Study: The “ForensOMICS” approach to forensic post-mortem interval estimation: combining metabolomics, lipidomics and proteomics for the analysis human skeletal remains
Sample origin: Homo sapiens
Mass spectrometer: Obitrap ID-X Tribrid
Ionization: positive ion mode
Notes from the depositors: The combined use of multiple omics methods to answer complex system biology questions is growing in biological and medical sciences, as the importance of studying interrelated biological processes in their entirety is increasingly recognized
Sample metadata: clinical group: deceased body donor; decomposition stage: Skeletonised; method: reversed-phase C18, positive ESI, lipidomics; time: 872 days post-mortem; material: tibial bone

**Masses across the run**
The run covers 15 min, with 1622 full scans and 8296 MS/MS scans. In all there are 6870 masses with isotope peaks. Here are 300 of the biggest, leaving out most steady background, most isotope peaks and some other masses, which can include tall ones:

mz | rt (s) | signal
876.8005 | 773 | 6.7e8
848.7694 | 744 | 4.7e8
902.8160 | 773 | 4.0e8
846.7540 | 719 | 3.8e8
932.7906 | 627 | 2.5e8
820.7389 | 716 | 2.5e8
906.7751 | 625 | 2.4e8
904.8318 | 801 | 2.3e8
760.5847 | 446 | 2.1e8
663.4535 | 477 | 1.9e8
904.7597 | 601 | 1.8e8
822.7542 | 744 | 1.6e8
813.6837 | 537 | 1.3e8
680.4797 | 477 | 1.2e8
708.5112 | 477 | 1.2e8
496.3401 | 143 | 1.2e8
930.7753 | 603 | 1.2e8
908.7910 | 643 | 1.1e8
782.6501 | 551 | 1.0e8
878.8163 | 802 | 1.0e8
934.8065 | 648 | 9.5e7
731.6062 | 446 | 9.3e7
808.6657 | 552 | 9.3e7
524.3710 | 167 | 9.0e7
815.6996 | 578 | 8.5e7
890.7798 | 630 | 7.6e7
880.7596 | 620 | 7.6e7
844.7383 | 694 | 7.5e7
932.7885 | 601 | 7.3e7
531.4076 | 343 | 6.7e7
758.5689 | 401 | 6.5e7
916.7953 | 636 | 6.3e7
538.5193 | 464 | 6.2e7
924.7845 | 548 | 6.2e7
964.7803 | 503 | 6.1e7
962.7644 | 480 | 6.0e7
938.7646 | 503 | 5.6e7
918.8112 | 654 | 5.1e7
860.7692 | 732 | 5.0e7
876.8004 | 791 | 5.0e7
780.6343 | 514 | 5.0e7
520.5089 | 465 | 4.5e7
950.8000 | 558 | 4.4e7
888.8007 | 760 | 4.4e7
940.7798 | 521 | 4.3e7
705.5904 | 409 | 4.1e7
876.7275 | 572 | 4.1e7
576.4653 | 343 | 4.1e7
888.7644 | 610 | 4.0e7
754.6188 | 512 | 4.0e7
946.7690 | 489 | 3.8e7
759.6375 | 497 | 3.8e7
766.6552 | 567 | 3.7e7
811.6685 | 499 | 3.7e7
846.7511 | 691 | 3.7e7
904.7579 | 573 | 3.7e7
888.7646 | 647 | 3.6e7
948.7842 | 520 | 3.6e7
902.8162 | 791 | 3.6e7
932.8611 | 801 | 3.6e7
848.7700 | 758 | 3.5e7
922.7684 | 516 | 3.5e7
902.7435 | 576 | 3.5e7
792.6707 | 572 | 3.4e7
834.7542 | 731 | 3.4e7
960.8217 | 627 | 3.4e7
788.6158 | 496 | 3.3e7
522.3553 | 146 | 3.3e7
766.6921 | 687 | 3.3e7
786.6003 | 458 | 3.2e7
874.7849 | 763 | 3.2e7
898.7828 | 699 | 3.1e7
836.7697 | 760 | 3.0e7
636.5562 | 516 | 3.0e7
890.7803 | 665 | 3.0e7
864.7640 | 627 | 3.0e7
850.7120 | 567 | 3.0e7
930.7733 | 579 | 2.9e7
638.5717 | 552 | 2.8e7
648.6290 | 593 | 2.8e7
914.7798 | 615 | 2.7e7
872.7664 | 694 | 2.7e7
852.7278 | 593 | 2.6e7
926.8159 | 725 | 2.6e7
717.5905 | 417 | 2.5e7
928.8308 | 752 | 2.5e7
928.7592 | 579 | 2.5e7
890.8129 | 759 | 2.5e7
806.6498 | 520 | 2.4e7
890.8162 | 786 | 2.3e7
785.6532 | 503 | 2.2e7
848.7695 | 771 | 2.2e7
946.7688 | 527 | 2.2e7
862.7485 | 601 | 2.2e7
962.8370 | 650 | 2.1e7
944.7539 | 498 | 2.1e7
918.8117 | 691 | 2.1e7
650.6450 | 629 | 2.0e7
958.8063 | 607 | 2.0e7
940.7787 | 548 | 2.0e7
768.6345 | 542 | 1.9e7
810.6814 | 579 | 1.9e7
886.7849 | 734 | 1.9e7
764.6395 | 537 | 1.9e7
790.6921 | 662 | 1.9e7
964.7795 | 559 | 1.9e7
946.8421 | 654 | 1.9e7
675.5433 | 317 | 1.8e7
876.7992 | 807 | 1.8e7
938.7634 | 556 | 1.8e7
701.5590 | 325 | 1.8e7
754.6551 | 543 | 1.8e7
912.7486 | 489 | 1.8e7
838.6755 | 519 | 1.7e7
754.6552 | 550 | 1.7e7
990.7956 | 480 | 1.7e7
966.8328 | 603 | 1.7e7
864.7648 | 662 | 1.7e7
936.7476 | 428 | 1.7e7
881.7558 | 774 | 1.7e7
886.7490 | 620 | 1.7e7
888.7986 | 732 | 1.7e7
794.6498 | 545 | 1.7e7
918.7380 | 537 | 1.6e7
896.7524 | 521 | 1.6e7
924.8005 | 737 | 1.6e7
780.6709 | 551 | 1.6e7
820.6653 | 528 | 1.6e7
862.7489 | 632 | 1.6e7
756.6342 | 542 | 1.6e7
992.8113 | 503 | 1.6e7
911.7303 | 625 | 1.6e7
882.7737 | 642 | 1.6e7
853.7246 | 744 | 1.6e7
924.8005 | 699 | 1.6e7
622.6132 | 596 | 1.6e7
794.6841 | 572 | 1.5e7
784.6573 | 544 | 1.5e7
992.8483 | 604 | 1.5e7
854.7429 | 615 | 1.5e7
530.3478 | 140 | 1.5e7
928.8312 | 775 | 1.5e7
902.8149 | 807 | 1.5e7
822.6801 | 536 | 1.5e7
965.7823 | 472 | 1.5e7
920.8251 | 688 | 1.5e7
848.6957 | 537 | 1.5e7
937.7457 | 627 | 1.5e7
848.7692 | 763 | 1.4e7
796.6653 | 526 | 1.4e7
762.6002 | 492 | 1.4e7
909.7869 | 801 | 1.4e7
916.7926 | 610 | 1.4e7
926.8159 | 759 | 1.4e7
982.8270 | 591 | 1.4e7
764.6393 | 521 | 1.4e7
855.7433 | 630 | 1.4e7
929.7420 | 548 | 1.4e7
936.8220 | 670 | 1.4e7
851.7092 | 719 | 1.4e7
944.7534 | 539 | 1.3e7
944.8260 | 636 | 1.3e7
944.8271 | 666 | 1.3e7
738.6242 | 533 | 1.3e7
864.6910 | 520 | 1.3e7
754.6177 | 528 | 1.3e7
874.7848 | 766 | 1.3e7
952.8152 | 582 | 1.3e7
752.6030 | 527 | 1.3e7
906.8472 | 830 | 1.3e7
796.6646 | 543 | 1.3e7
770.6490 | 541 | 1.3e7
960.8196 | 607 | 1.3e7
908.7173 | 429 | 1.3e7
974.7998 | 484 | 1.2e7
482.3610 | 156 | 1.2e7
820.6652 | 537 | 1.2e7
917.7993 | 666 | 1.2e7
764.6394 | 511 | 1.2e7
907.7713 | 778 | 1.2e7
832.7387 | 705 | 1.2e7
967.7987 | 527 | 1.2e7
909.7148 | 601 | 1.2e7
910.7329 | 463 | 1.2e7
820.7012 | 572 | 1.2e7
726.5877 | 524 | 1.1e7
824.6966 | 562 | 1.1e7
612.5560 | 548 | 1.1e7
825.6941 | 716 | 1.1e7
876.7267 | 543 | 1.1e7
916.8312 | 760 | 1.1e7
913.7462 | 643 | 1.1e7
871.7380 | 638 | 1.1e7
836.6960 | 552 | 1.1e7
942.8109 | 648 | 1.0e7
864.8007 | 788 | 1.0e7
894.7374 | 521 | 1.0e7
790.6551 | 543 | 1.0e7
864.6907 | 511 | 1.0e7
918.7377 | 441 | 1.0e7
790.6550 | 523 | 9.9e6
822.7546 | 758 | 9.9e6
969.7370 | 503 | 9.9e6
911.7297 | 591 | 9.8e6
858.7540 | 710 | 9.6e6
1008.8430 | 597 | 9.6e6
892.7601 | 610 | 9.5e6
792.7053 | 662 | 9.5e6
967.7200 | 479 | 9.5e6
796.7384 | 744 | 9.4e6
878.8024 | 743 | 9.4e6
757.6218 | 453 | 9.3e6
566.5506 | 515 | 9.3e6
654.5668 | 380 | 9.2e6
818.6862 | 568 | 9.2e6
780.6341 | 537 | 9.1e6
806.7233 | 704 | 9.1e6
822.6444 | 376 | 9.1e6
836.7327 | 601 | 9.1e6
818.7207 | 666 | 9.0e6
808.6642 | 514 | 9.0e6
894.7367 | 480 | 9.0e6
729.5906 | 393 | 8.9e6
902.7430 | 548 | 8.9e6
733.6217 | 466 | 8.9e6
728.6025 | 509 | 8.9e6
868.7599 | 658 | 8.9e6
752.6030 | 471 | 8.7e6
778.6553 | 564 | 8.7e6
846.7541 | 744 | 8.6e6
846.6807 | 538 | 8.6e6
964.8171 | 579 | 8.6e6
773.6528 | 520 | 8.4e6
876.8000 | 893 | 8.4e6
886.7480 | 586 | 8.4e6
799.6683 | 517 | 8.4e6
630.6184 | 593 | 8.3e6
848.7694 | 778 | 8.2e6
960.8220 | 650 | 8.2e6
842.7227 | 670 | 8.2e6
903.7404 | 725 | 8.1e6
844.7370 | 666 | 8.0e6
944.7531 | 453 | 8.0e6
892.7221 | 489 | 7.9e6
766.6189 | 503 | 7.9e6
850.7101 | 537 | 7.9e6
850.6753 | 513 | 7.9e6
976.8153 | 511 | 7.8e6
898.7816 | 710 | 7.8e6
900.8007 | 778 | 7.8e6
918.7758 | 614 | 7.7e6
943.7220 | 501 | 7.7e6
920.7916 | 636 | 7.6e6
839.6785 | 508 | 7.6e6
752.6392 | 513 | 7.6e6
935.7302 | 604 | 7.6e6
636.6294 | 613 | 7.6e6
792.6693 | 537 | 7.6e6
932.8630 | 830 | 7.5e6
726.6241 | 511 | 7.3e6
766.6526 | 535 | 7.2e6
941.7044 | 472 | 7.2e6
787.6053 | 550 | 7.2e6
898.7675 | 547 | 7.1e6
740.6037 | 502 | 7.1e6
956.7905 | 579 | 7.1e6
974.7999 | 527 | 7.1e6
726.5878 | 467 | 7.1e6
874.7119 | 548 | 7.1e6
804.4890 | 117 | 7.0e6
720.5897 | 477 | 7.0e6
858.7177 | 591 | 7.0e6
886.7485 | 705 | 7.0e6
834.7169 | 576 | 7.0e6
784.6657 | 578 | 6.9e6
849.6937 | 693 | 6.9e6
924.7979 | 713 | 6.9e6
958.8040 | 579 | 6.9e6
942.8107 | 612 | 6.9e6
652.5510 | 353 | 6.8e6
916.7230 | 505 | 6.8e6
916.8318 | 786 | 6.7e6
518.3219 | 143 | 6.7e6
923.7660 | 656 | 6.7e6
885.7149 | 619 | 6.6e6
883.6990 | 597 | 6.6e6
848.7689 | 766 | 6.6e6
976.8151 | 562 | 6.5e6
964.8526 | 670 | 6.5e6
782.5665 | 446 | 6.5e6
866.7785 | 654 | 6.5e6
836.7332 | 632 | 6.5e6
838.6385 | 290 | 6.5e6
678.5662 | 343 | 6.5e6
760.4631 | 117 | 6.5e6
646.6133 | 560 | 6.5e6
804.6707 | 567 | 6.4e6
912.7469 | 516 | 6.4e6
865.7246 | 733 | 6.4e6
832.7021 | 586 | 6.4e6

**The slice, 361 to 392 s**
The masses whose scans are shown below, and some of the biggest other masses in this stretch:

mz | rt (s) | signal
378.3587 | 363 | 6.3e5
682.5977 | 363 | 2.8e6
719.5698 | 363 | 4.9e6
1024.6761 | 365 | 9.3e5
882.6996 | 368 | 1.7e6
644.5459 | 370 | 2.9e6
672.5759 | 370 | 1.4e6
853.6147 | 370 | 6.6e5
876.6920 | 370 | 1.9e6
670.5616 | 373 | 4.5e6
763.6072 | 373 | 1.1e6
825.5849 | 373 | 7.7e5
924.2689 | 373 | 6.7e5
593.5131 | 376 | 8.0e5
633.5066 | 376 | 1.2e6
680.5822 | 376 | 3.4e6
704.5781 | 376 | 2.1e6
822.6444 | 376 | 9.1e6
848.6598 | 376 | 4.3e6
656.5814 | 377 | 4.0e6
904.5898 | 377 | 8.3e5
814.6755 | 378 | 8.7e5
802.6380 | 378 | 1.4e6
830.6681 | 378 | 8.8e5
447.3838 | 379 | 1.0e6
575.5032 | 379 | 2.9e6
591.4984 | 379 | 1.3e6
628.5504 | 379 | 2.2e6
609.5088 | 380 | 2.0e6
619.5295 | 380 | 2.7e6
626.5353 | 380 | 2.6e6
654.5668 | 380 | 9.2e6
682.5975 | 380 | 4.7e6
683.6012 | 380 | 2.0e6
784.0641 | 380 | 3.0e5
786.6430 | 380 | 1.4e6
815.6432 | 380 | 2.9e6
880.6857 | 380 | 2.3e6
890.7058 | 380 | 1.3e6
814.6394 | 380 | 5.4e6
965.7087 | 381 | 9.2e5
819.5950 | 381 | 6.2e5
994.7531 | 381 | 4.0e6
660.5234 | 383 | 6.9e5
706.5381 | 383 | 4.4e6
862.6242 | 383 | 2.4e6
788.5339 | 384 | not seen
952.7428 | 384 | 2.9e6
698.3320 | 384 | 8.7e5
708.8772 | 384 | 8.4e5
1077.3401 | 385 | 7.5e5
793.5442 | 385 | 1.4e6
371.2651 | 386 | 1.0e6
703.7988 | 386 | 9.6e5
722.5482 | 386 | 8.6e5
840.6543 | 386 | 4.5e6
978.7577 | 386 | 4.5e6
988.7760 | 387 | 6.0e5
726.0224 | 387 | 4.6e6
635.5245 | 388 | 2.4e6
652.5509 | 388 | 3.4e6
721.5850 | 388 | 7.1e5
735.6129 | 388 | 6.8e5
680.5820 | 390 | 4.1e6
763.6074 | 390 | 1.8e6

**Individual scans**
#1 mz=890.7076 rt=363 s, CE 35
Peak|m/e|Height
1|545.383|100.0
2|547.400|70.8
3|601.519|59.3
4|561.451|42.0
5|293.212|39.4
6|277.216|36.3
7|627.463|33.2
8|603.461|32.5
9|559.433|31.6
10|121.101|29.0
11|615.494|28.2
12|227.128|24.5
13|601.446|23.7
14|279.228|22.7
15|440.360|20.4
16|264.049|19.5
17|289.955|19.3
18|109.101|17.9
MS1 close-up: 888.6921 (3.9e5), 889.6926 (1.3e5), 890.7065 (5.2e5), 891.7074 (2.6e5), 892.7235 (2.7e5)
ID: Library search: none. No confident formula. Small ions: 109.101 C8H13+.

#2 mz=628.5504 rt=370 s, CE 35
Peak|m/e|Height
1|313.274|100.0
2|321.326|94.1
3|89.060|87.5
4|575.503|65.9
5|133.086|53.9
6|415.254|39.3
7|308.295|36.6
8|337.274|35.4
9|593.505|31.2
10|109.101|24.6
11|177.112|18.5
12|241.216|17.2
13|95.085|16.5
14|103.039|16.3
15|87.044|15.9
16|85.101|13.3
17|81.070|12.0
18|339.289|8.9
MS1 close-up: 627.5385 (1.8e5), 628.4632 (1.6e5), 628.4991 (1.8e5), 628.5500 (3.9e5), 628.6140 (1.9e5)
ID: Composition C37H74NO6+; not identified further. Confidence 0.94.
Fragment ions:
  81.070 C6H9+
  85.101 C6H13+
  87.044 C4H7O2+
  95.085 C7H11+
  103.039 C4H7O3+
  109.101 C8H13+
  241.216 C15H29O2+
  308.295 C20H38NO+
  313.274 C19H37O3+
  337.274 C21H37O3+
  339.289 C21H39O3+
  575.503 C37H67O4+

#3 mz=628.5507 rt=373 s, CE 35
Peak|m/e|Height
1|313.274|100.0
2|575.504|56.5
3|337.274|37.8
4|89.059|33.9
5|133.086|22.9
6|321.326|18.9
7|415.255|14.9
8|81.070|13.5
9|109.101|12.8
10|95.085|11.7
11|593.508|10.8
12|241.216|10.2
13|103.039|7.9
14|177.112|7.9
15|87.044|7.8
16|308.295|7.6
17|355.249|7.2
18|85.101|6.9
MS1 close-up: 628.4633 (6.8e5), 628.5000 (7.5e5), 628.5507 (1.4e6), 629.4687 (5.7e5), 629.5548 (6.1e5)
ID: Tentative composition C37H74NO6+. The spectrum may be mixed.
Fragment ions:
  81.070 C6H9+
  85.101 C6H13+
  87.044 C4H7O2+
  95.085 C7H11+
  103.039 C4H7O3+
  109.101 C8H13+
  241.216 C15H29O2+
  308.295 C20H38NO+
  313.274 C19H37O3+
  337.274 C21H37O3+
  575.504 C37H67O4+

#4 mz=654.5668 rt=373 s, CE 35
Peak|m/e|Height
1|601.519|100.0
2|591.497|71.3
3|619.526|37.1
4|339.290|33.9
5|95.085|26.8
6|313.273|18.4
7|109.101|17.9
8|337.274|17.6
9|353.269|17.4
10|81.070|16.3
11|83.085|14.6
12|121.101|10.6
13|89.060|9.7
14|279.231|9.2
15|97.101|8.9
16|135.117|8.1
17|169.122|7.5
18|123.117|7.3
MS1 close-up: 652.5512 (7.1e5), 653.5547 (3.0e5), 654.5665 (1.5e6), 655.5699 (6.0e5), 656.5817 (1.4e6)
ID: Composition C39H76NO6+; not identified further. Confidence 0.98.
Fragment ions:
  81.070 C6H9+
  83.085 C6H11+
  95.085 C7H11+
  97.101 C7H13+
  109.101 C8H13+
  123.117 C9H15+
  169.122 C10H17O2+
  279.231 C18H31O2+
  313.273 C19H37O3+
  337.274 C21H37O3+
  339.290 C21H39O3+
  353.269 C21H37O4+
  591.497 C37H67O5+
  601.519 C39H69O4+
  619.526 C39H71O5+

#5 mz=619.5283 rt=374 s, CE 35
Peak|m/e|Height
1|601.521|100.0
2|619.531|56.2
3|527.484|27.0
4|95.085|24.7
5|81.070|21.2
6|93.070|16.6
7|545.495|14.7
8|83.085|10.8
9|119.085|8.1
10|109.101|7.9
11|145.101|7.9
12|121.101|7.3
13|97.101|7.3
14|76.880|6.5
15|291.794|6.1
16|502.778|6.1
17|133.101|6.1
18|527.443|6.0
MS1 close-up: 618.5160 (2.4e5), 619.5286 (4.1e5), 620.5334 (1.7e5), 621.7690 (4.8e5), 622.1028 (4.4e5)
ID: Tentative composition C39H71O5+. Confidence 0.80.
Fragment ions:
  81.070 C6H9+
  83.085 C6H11+
  93.070 C7H9+
  95.085 C7H11+
  97.101 C7H13+
  109.101 C8H13+
  119.085 C9H11+
  145.101 C11H13+
  527.484 C36H63O2+
  601.521 C39H69O4+
  619.531 C39H71O5+ (precursor)

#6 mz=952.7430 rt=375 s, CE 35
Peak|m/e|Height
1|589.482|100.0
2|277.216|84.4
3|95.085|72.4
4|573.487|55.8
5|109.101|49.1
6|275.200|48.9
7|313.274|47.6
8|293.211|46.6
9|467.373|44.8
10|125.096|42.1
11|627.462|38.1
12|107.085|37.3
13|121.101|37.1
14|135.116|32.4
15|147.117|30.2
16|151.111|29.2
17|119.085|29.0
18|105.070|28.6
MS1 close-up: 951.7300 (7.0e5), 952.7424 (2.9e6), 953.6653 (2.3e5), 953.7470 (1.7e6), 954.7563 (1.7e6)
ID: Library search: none. No confident formula. Small ions: 151.111 C10H15O+, 147.117 C11H15+, 125.096 C8H13O+, 119.085 C9H11+, 109.101 C8H13+, 107.085 C8H11+, 105.070 C8H9+, 95.085 C7H11+.

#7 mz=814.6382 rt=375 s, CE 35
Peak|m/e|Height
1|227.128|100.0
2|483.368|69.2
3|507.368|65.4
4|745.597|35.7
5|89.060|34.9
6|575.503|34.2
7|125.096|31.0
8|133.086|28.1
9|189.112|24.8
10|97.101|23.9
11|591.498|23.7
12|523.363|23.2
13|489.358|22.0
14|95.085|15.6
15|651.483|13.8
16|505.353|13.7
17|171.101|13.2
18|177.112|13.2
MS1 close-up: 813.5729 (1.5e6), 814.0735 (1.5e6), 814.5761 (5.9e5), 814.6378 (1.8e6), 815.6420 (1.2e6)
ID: Tentative composition C46H88NO10+. The spectrum may be mixed.
Fragment ions:
  95.085 C7H11+
  97.101 C7H13+
  125.096 C8H13O+
  171.101 C9H15O3+
  189.112 C9H17O4+
  227.128 C12H19O4+
  483.368 C28H51O6+
  575.503 C37H67O4+
  591.498 C37H67O5+

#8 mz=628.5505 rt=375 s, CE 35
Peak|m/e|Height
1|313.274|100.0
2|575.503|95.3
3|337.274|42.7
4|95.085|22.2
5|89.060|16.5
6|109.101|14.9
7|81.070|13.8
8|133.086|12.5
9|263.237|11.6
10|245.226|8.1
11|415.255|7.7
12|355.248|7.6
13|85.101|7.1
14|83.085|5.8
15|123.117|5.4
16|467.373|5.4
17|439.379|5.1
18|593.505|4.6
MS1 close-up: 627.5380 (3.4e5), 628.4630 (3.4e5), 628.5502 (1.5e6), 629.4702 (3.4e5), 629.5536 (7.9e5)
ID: Likely formula C37H70O6 ([M+NH4]+, ion C37H74NO6+). Confidence 0.97.
Fragment ions:
  81.070 C6H9+
  83.085 C6H11+
  85.101 C6H13+
  95.085 C7H11+
  109.101 C8H13+
  123.117 C9H15+
  245.226 C18H29+
  263.237 C18H31O+
  313.274 C19H37O3+
  337.274 C21H37O3+
  439.379 C27H51O4+
  575.503 C37H67O4+

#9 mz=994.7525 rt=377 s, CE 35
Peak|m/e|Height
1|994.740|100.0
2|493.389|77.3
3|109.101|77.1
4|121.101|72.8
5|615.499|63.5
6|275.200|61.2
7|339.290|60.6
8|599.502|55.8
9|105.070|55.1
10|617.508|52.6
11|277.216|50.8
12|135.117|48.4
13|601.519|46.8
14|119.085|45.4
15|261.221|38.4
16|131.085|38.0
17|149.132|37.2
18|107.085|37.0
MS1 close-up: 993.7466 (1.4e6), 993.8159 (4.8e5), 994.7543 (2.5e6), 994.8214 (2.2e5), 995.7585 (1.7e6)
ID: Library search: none. No confident formula. Small ions: 149.132 C11H17+, 131.085 C10H11+, 119.085 C9H11+, 109.101 C8H13+, 107.085 C8H11+, 105.070 C8H9+.

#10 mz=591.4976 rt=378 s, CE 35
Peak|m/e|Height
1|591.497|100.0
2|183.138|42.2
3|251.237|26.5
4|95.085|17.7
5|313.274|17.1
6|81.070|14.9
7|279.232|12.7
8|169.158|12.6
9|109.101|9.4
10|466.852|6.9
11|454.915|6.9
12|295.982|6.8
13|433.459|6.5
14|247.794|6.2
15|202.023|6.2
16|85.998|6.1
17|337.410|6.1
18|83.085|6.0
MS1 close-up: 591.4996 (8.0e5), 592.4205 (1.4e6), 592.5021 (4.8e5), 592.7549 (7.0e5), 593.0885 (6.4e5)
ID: Elutes with scan 4, which has this ion among its fragments, so it may be a piece formed before the scan. Going by this scan only: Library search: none. Ranked ion formulas (unconfirmed): C37H67O5+ 0.72. If C37H67O5+: assigned product ions: 313.274 C19H37O3+, 279.232 C18H31O2+, 251.237 C17H31O+, 183.138 C11H19O2+, 169.158 C11H21O+, 109.101 C8H13+, 95.085 C7H11+, 83.085 C6H11+, 81.070 C6H9+.

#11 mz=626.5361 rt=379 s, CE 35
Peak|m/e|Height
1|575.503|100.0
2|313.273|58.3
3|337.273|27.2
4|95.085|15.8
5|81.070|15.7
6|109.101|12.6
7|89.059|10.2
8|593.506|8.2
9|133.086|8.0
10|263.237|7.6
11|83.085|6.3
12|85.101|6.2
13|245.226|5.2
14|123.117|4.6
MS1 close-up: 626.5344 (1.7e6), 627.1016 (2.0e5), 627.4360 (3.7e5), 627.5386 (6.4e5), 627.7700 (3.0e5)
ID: Tentative composition C37H72NO6+. Confidence 0.65.
Fragment ions:
  81.070 C6H9+
  83.085 C6H11+
  85.101 C6H13+
  95.085 C7H11+
  109.101 C8H13+
  123.117 C9H15+
  245.226 C18H29+
  263.237 C18H31O+
  313.273 C19H37O3+
  337.273 C21H37O3+

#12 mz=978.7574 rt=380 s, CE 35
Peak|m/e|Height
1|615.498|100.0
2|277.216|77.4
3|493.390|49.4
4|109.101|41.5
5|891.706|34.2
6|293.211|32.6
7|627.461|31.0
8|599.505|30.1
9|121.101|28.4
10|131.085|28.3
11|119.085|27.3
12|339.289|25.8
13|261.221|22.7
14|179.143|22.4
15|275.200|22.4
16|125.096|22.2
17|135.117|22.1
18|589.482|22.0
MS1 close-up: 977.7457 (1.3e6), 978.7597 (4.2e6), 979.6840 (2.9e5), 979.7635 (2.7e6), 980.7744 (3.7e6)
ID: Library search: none. No confident formula. Small ions: 131.085 C10H11+, 125.096 C8H13O+, 119.085 C9H11+, 109.101 C8H13+.

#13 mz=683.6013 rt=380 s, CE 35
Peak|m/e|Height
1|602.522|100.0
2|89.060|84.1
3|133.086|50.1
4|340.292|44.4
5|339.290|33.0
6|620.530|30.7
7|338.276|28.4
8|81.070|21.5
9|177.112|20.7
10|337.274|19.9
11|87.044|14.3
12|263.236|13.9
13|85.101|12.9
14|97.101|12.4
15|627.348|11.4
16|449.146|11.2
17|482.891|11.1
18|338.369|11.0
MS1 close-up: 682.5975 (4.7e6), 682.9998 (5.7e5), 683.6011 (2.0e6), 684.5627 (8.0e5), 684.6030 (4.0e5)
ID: Composition C41H80NO6+; not identified further. The selected precursor is its M+1 isotope peak. Confidence 0.94.

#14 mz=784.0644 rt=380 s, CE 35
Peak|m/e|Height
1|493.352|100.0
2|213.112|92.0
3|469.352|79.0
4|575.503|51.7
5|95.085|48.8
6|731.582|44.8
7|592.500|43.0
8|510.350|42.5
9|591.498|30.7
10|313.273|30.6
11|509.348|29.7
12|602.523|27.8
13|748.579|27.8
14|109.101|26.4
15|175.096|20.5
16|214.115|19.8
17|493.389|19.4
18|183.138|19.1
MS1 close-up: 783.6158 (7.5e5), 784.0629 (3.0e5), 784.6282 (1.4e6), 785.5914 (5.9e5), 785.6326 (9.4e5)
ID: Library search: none. No confident formula. Small ions: 109.101 C8H13+, 95.085 C7H11+. The spectrum may be mixed.

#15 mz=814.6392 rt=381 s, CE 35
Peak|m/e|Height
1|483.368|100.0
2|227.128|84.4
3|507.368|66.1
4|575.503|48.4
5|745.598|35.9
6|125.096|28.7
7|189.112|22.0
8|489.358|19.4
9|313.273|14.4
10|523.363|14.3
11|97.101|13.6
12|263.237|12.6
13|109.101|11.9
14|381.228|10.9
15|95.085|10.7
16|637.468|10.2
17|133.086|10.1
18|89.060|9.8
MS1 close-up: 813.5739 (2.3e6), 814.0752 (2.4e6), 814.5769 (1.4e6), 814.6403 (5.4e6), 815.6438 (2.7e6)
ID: Tentative composition C46H88NO10+.
Fragment ions:
  95.085 C7H11+
  97.101 C7H13+
  109.101 C8H13+
  125.096 C8H13O+
  189.112 C9H17O4+
  227.128 C12H19O4+
  263.237 C18H31O+
  313.273 C19H37O3+
  381.228 C21H33O6+
  483.368 C28H51O6+
  575.503 C37H67O4+

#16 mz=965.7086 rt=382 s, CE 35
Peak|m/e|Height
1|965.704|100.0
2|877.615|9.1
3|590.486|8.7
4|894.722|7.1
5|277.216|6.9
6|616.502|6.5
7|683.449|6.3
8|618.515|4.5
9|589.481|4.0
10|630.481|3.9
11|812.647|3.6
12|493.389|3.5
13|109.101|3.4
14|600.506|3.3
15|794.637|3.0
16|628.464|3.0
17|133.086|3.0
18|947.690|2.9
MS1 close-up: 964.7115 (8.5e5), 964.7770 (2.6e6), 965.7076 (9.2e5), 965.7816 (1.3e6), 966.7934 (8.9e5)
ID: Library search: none. No confident formula. Small ions: 109.101 C8H13+. The spectrum may be mixed.

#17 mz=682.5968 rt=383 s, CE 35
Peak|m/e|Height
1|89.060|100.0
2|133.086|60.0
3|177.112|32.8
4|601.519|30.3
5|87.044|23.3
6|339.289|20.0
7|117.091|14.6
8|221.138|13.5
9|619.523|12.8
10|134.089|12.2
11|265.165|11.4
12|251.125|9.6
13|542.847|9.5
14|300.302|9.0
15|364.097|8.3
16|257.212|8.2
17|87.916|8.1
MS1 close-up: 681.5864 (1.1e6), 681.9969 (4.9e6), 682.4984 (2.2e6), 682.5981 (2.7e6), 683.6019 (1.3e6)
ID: Tentative composition C41H80NO6+. Confidence 0.61. The spectrum may be mixed.
Fragment ions:
  87.044 C4H7O2+
  117.091 C6H13O2+
  339.289 C21H39O3+
  601.519 C39H69O4+

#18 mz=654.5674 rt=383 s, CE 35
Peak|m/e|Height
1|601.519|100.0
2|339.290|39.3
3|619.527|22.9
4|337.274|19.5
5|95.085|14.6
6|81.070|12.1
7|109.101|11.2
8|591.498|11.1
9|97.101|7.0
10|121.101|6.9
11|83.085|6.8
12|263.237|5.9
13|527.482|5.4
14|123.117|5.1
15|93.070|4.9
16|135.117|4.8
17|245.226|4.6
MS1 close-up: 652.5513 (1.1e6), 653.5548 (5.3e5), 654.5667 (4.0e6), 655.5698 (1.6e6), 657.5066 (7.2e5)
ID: Likely formula C39H72O6 ([M+NH4]+, ion C39H76NO6+). Confidence 0.98.
Fragment ions:
  81.070 C6H9+
  83.085 C6H11+
  93.070 C7H9+
  95.085 C7H11+
  97.101 C7H13+
  109.101 C8H13+
  123.117 C9H15+
  245.226 C18H29+
  263.237 C18H31O+
  337.274 C21H37O3+
  339.290 C21H39O3+
  527.482 C36H63O2+
  591.498 C37H67O5+
  601.519 C39H69O4+
  619.527 C39H71O5+

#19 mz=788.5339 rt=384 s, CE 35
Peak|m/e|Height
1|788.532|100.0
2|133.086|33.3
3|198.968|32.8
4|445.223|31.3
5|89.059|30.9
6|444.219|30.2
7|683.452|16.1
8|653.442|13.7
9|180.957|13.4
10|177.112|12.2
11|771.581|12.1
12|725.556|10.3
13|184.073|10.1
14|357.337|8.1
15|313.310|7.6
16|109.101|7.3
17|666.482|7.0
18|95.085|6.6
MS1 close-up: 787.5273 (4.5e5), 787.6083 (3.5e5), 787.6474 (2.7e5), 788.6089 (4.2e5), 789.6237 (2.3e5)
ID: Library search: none. No confident formula. Small ions: 109.101 C8H13+, 95.085 C7H11+, 89.059 C4H9O2+. Commonly read as 89.059 (polyethylene glycol unit), though other structures fit.

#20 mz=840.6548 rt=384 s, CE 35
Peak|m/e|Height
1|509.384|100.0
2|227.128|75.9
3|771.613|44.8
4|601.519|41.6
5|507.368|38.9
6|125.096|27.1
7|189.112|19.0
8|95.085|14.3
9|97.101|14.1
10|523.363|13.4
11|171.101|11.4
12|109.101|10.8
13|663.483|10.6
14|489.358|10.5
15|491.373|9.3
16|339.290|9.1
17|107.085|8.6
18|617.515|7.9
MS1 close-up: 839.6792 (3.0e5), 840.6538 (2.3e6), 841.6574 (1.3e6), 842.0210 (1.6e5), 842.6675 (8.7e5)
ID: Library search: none. No confident formula. Small ions: 171.101 C9H15O3+, 125.096 C8H13O+, 109.101 C8H13+, 107.085 C8H11+, 97.101 C7H13+, 95.085 C7H11+.

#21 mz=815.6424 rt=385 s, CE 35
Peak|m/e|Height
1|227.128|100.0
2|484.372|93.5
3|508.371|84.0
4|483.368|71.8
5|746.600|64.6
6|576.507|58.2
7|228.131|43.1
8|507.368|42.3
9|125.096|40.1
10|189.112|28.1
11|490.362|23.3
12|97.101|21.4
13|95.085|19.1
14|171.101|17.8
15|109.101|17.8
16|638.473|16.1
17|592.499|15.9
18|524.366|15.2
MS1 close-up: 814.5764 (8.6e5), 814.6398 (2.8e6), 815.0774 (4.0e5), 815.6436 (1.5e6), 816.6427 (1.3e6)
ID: Tentative composition C46H88NO10+. The selected precursor is its M+1 isotope peak.

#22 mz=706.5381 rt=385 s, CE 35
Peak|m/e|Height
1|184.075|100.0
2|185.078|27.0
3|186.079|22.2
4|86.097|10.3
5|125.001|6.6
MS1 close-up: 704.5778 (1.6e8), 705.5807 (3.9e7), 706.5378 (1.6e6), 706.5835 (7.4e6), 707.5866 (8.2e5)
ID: Probably PC 30:0, C38H76NO8P, as [M+H]+. This scan alone may not settle the call. Confidence 0.71. The spectrum may be mixed.
Fragment ions:
  86.097 C5H12N+
  125.001 C2H6O4P+

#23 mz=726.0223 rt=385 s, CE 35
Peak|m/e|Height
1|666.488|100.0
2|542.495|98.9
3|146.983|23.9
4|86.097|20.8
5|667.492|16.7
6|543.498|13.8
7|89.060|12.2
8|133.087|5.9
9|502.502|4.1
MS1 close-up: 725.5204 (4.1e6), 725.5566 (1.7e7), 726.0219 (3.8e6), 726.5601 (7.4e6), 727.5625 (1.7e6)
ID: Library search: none. No confident formula. Small ions: 89.060 C4H9O2+, 86.097 C5H12N+. Commonly read as 86.097 (leucine or isoleucine immonium), though other structures fit. The spectrum may be mixed.

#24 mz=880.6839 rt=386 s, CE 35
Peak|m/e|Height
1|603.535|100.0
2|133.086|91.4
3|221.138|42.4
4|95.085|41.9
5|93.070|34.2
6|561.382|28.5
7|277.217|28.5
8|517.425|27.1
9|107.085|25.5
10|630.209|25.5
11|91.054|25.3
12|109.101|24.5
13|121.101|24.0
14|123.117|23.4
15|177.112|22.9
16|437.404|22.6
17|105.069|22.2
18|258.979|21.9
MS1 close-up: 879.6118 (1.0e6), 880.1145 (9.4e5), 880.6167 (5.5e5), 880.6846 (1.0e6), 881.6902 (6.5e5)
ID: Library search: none. No confident formula. Small ions: 123.117 C9H15+, 109.101 C8H13+, 107.085 C8H11+, 105.069 C8H9+, 95.085 C7H11+, 93.070 C7H9+, 91.054 C7H7+. Commonly read as 91.054 (benzyl or tropylium), though other structures fit. The spectrum may be mixed.

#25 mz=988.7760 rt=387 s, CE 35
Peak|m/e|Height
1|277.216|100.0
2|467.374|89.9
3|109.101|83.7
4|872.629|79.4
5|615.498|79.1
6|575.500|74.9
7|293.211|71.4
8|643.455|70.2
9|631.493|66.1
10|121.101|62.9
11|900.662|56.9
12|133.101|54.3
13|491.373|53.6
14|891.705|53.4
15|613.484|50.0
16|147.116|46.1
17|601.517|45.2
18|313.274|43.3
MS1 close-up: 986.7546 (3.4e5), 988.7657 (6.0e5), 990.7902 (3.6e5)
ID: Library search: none. No confident formula. Small ions: 147.116 C11H15+, 109.101 C8H13+.

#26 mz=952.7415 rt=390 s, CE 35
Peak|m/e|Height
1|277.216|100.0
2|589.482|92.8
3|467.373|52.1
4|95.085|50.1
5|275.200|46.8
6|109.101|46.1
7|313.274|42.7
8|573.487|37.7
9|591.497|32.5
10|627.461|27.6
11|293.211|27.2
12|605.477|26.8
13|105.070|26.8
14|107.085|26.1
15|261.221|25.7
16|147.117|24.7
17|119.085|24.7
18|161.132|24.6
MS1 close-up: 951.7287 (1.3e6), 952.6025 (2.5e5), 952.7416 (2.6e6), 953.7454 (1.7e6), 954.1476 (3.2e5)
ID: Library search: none. No confident formula. Small ions: 161.132 C12H17+, 147.117 C11H15+, 119.085 C9H11+, 109.101 C8H13+, 107.085 C8H11+, 105.070 C8H9+, 95.085 C7H11+.

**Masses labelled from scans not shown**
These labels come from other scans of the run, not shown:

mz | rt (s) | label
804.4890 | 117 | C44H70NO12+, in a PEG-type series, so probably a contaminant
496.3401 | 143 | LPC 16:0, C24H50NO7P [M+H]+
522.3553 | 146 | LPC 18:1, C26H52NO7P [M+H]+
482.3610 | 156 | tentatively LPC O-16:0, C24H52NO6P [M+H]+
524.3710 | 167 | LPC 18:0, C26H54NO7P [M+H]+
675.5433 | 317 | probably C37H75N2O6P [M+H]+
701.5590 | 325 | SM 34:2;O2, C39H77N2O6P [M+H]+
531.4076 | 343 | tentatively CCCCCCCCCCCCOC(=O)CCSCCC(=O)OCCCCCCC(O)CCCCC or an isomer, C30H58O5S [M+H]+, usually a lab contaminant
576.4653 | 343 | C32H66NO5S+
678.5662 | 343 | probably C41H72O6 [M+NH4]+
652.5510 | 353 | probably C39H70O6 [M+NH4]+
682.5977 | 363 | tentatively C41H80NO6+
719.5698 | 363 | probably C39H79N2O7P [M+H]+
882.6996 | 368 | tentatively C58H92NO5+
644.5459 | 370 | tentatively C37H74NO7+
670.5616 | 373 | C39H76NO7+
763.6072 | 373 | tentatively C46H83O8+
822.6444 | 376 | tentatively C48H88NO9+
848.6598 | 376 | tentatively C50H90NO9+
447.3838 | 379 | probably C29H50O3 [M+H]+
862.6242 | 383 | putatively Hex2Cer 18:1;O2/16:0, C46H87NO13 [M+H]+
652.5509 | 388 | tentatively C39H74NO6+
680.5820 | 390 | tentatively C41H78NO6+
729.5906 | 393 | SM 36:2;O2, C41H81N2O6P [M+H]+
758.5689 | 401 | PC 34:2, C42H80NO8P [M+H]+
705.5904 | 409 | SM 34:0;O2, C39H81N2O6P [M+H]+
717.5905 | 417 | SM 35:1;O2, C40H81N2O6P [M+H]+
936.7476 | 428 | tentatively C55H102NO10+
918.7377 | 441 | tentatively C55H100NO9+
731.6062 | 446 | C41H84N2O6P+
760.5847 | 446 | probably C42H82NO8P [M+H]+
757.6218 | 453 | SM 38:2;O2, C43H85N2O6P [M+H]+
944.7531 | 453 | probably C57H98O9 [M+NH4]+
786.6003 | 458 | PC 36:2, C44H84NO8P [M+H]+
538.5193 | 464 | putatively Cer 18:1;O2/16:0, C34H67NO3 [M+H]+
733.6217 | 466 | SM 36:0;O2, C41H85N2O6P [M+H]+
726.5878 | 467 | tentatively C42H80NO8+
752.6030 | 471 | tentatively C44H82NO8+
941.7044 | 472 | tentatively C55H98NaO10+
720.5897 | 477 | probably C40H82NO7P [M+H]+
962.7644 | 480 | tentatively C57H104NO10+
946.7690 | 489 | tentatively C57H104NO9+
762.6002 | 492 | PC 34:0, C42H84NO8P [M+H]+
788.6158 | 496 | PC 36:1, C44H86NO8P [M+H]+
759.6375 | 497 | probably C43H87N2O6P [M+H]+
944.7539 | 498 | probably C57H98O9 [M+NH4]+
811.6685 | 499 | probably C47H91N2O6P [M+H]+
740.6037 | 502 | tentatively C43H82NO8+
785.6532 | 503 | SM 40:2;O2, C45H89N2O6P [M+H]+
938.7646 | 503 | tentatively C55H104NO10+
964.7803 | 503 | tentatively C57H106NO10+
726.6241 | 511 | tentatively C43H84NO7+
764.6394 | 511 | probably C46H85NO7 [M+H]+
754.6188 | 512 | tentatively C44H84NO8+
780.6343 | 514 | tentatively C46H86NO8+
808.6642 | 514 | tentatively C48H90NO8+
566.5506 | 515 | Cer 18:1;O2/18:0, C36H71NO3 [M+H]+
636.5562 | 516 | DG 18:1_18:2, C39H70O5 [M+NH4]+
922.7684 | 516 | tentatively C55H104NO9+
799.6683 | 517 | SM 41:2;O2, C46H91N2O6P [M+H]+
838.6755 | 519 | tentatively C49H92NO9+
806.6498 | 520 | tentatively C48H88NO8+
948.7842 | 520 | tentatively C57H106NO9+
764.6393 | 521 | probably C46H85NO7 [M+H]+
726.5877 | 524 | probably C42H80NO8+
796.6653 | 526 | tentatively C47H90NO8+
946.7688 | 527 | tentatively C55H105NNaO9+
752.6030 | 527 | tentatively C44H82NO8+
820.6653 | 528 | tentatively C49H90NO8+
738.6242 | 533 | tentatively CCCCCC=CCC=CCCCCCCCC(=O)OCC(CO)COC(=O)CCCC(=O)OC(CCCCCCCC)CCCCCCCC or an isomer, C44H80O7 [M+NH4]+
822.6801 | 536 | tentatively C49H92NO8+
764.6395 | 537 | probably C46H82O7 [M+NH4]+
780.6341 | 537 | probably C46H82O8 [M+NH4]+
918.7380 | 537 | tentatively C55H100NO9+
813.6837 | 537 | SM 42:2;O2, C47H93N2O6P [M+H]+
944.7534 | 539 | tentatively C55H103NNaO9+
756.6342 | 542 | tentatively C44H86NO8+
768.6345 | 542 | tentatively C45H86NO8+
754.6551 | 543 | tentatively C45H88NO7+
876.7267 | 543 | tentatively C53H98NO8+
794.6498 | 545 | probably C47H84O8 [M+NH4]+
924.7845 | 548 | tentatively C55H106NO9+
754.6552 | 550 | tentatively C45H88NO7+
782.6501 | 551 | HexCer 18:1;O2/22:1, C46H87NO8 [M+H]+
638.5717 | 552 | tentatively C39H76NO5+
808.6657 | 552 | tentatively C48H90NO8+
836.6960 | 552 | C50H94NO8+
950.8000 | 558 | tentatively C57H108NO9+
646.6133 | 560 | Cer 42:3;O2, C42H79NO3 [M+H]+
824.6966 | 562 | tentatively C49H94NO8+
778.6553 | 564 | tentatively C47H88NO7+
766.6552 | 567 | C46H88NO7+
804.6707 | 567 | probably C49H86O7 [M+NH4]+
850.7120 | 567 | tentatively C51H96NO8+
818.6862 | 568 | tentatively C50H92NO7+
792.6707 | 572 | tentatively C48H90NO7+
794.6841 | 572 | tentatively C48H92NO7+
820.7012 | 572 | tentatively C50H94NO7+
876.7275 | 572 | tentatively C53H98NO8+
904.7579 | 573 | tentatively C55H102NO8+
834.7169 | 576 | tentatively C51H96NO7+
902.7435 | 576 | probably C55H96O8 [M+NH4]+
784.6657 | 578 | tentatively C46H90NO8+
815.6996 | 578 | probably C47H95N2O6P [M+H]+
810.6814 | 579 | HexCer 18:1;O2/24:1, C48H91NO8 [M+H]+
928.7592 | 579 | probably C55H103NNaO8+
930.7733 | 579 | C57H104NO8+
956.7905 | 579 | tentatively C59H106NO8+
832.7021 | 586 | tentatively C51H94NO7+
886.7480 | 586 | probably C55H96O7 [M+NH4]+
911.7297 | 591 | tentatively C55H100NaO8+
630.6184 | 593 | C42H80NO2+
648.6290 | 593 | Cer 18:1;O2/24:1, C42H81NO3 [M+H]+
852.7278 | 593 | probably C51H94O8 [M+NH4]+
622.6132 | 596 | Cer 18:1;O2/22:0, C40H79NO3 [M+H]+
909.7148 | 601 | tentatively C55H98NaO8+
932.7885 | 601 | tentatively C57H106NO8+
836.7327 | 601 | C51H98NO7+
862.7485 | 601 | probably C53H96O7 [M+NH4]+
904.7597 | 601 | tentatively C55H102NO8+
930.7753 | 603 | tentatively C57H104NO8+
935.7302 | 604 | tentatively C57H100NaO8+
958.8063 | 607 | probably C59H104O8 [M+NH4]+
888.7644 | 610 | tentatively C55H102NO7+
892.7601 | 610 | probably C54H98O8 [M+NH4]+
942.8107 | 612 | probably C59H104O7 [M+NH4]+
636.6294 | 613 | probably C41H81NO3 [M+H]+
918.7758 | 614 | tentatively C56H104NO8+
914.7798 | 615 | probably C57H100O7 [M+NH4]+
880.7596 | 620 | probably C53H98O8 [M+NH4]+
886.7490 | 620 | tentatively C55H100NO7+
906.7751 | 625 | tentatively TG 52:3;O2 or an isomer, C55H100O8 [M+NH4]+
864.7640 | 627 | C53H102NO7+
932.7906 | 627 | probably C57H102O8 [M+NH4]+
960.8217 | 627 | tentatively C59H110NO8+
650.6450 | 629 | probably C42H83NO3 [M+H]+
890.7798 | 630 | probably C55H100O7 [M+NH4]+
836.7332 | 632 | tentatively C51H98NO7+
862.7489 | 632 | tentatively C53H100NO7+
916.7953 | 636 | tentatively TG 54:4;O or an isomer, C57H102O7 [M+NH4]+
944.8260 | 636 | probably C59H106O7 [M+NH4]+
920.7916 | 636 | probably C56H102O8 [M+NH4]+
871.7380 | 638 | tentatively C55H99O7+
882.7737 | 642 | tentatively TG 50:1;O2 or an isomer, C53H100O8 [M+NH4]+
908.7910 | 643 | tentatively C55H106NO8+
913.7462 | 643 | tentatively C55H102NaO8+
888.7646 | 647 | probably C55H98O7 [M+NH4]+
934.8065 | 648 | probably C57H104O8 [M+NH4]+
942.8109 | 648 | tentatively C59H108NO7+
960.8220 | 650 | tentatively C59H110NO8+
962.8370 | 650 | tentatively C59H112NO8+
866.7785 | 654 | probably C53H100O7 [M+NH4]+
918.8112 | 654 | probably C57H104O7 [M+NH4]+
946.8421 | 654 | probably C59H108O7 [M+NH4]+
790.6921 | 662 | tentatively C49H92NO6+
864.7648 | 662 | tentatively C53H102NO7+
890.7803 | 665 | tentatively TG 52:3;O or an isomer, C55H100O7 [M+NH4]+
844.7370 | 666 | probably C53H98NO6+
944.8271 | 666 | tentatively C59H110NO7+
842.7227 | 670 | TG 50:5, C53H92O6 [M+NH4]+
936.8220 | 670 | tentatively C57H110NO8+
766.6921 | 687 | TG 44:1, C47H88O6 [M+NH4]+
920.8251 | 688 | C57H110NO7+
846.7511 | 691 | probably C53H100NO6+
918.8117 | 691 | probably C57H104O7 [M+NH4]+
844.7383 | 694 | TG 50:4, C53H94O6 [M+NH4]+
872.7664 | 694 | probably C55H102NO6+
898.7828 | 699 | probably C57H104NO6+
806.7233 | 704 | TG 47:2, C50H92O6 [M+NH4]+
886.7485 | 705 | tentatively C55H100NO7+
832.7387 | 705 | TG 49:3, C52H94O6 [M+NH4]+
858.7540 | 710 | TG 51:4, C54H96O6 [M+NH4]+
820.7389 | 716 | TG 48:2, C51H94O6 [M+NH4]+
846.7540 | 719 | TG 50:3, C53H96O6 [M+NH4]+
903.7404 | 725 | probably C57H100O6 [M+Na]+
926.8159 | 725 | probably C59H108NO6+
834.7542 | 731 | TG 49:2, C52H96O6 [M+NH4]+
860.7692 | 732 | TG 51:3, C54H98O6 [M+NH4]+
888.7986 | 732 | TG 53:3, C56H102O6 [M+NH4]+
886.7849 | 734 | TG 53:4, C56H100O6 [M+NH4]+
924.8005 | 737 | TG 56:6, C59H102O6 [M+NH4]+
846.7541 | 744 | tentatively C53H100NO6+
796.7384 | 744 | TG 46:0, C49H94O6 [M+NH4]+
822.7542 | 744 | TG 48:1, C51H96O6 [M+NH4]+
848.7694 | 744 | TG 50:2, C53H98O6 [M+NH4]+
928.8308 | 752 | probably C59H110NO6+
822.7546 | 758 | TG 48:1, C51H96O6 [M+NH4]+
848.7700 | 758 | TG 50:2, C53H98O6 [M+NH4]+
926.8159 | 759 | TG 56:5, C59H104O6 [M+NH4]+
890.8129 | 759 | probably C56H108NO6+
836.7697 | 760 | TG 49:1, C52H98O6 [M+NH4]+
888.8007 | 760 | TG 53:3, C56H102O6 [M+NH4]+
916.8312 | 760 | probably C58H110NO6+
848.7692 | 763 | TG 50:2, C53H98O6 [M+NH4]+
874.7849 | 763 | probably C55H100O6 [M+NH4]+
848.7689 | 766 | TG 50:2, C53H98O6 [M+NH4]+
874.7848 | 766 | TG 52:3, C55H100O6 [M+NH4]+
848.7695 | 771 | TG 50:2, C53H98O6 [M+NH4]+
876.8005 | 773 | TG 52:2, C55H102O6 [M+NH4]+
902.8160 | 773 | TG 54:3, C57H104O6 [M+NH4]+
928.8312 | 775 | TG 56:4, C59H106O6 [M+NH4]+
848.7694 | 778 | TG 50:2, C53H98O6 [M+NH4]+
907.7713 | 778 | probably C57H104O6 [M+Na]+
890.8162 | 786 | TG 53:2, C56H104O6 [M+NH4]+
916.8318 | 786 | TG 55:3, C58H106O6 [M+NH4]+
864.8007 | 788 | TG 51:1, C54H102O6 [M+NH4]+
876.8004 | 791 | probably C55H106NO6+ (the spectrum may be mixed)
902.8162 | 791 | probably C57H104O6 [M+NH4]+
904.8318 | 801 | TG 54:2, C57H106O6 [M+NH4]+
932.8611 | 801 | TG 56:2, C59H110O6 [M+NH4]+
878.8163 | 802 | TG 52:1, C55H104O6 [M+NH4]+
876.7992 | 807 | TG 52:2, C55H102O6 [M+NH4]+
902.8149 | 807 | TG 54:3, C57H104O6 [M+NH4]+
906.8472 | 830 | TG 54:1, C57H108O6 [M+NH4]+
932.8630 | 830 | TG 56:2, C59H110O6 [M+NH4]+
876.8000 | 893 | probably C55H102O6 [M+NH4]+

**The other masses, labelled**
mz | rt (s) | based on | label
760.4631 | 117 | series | likely an ethoxylated polymer, in a series 44.026 Da apart in neutral mass
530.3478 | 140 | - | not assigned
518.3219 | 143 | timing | probably [M+Na]+ of the molecule that gives 496.3401 (LPC 16:0)
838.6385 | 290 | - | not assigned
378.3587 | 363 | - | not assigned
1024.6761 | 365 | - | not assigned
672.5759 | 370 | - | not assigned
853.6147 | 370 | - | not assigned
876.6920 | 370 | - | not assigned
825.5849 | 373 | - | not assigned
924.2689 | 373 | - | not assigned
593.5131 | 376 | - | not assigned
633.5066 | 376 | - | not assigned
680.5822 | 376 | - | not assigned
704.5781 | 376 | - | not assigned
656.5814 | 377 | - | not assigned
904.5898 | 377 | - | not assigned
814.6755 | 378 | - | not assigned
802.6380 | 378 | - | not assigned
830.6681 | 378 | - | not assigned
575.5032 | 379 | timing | probably [M+H-2H2O]+ of the molecule that gives 628.5504 (C37H70O6)
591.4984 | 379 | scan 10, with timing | probably an in-source fragment of the molecule that gives 654.5668 (C39H72O6)
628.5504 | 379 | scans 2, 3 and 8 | probably C37H70O6 [M+NH4]+
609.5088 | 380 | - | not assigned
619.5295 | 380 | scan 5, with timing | probably [M+H-H2O]+ of the molecule that gives 654.5668 (C39H72O6)
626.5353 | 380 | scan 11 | tentatively C37H72NO6+
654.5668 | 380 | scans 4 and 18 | probably C39H72O6 [M+NH4]+
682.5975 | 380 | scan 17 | tentatively C41H80NO6+ (the spectrum may be mixed)
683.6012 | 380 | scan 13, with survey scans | probably an isotope peak of 682.5975
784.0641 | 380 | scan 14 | not assigned
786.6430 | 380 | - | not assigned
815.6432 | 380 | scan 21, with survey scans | probably an isotope peak of 814.6394
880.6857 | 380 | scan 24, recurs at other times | not assigned (perhaps background, or a peak's tail)
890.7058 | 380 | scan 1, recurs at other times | not assigned (perhaps background, or a peak's tail)
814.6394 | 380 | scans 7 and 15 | tentatively C46H88NO10+ (the spectrum may be mixed)
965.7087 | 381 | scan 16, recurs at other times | not assigned (perhaps background, or a peak's tail)
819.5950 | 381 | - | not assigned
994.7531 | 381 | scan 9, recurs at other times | not assigned (perhaps background, or a peak's tail)
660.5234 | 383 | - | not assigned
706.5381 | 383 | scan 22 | likely PC 30:0, C38H76NO8P [M+H]+ (the spectrum may be mixed)
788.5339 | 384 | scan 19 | not assigned
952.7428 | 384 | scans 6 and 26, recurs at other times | not assigned (perhaps background, or a peak's tail)
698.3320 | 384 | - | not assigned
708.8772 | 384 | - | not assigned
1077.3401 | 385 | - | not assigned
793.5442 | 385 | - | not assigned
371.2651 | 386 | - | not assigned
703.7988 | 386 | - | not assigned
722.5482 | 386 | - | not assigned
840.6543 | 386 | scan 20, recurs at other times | not assigned (perhaps background, or a peak's tail)
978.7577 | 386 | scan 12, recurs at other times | not assigned (perhaps background, or a peak's tail)
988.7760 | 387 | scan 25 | not assigned
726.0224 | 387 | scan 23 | not assigned
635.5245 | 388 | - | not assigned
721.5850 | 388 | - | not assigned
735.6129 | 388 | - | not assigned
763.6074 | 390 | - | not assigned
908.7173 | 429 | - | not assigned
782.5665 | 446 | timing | probably [M+Na]+ of the molecule that gives 760.5847 (C42H82NO8P)
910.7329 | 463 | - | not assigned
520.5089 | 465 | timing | probably [M+H-H2O]+ of the molecule that gives 538.5193 (putatively Cer 18:1;O2/16:0)
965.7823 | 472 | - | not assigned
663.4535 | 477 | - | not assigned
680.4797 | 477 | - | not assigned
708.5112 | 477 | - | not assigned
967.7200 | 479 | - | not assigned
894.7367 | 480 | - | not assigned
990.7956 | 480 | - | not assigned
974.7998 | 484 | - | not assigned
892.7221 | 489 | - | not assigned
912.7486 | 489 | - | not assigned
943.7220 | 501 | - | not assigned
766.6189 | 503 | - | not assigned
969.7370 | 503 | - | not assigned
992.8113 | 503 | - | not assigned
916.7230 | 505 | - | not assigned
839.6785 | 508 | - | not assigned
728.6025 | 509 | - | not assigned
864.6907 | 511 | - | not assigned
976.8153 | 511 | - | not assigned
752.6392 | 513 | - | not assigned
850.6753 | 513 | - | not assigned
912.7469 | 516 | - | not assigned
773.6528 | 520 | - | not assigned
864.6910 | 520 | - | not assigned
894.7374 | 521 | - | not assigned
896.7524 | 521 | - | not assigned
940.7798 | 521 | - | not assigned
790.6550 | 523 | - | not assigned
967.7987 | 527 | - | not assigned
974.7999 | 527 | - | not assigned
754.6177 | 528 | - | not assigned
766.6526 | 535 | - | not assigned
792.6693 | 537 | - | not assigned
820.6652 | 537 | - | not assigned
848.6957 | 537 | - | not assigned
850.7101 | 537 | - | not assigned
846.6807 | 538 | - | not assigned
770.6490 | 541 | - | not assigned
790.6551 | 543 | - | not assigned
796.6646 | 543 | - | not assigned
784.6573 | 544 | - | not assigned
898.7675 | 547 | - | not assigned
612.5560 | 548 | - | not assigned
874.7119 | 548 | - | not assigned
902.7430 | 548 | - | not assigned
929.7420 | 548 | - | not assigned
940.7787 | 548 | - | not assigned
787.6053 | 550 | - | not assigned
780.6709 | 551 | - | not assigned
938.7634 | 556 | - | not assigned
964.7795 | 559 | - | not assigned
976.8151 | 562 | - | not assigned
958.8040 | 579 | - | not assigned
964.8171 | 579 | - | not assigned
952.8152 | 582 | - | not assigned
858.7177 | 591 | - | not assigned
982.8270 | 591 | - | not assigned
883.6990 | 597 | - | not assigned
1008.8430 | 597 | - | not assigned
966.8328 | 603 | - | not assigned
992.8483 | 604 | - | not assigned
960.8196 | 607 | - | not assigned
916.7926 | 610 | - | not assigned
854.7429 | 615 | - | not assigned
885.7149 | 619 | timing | probably [M+Na]+ of the molecule that gives 880.7596 (C53H98O8)
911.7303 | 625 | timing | probably [M+Na]+ of the molecule that gives 906.7751 (tentatively TG 52:3;O2 or an isomer)
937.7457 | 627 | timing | probably [M+Na]+ of the molecule that gives 932.7906 (C57H102O8)
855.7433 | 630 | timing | probably [M+H-H2O]+ of the molecule that gives 890.7798 (C55H100O7)
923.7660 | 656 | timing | probably [M+Na]+ of the molecule that gives 918.8112 (C57H104O7)
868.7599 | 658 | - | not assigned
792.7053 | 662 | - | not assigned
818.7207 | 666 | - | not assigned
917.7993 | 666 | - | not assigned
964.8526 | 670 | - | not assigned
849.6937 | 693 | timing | probably [M+Na]+ of the molecule that gives 844.7383 (TG 50:4)
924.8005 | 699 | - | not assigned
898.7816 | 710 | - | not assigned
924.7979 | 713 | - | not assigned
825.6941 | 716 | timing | probably [M+Na]+ of the molecule that gives 820.7389 (TG 48:2)
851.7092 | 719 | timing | probably [M+Na]+ of the molecule that gives 846.7540 (TG 50:3)
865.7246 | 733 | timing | probably [M+Na]+ of the molecule that gives 860.7692 (TG 51:3)
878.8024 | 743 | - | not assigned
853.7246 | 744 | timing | probably [M+Na]+ of the molecule that gives 848.7694 (TG 50:2)
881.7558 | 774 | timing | probably [M+Na]+ of the molecule that gives 876.8005 (TG 52:2)
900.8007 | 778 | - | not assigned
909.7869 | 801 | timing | probably [M+Na]+ of the molecule that gives 904.8318 (TG 54:2)

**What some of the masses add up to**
- At 143 s, 2 masses probably come from one molecule, LPC 16:0 (C24H50NO7P): 496.3401 [M+H]+ and 518.3219 [M+Na]+.
- At 379 s, 2 masses probably come from one molecule, C37H70O6: 628.5504 [M+NH4]+ and 575.5032 [M+H-2H2O]+.
- At 380 s, 3 masses probably come from one molecule, C39H72O6: 654.5668 [M+NH4]+, 619.5295 [M+H-H2O]+ and 591.4984 fragment.
- At 446 s, 2 masses probably come from one molecule, C42H82NO8P: 760.5847 [M+H]+ and 782.5665 [M+Na]+.
- At 464 s, 2 masses probably come from one molecule, putatively Cer 18:1;O2/16:0 (C34H67NO3): 538.5193 [M+H]+ and 520.5089 [M+H-H2O]+.
- At 620 s, 2 masses probably come from one molecule, C53H98O8: 880.7596 [M+NH4]+ and 885.7149 [M+Na]+.
- At 625 s, 2 masses probably come from one molecule, tentatively TG 52:3;O2 or an isomer (C55H100O8): 906.7751 [M+NH4]+ and 911.7303 [M+Na]+.
- At 627 s, 2 masses probably come from one molecule, C57H102O8: 932.7906 [M+NH4]+ and 937.7457 [M+Na]+.
- At 630 s, 2 masses probably come from one molecule, C55H100O7: 890.7798 [M+NH4]+ and 855.7433 [M+H-H2O]+.
- At 654 s, 2 masses probably come from one molecule, C57H104O7: 918.8112 [M+NH4]+ and 923.7660 [M+Na]+.
- At 694 s, 2 masses probably come from one molecule, TG 50:4 (C53H94O6): 844.7383 [M+NH4]+ and 849.6937 [M+Na]+.
- At 716 s, 2 masses probably come from one molecule, TG 48:2 (C51H94O6): 820.7389 [M+NH4]+ and 825.6941 [M+Na]+.
- At 719 s, 2 masses probably come from one molecule, TG 50:3 (C53H96O6): 846.7540 [M+NH4]+ and 851.7092 [M+Na]+.
- At 732 s, 2 masses probably come from one molecule, TG 51:3 (C54H98O6): 860.7692 [M+NH4]+ and 865.7246 [M+Na]+.
- At 744 s, 2 masses probably come from one molecule, TG 50:2 (C53H98O6): 848.7694 [M+NH4]+ and 853.7246 [M+Na]+.
- At 773 s, 2 masses probably come from one molecule, TG 52:2 (C55H102O6): 876.8005 [M+NH4]+ and 881.7558 [M+Na]+.
- At 801 s, 2 masses probably come from one molecule, TG 54:2 (C57H106O6): 904.8318 [M+NH4]+ and 909.7869 [M+Na]+.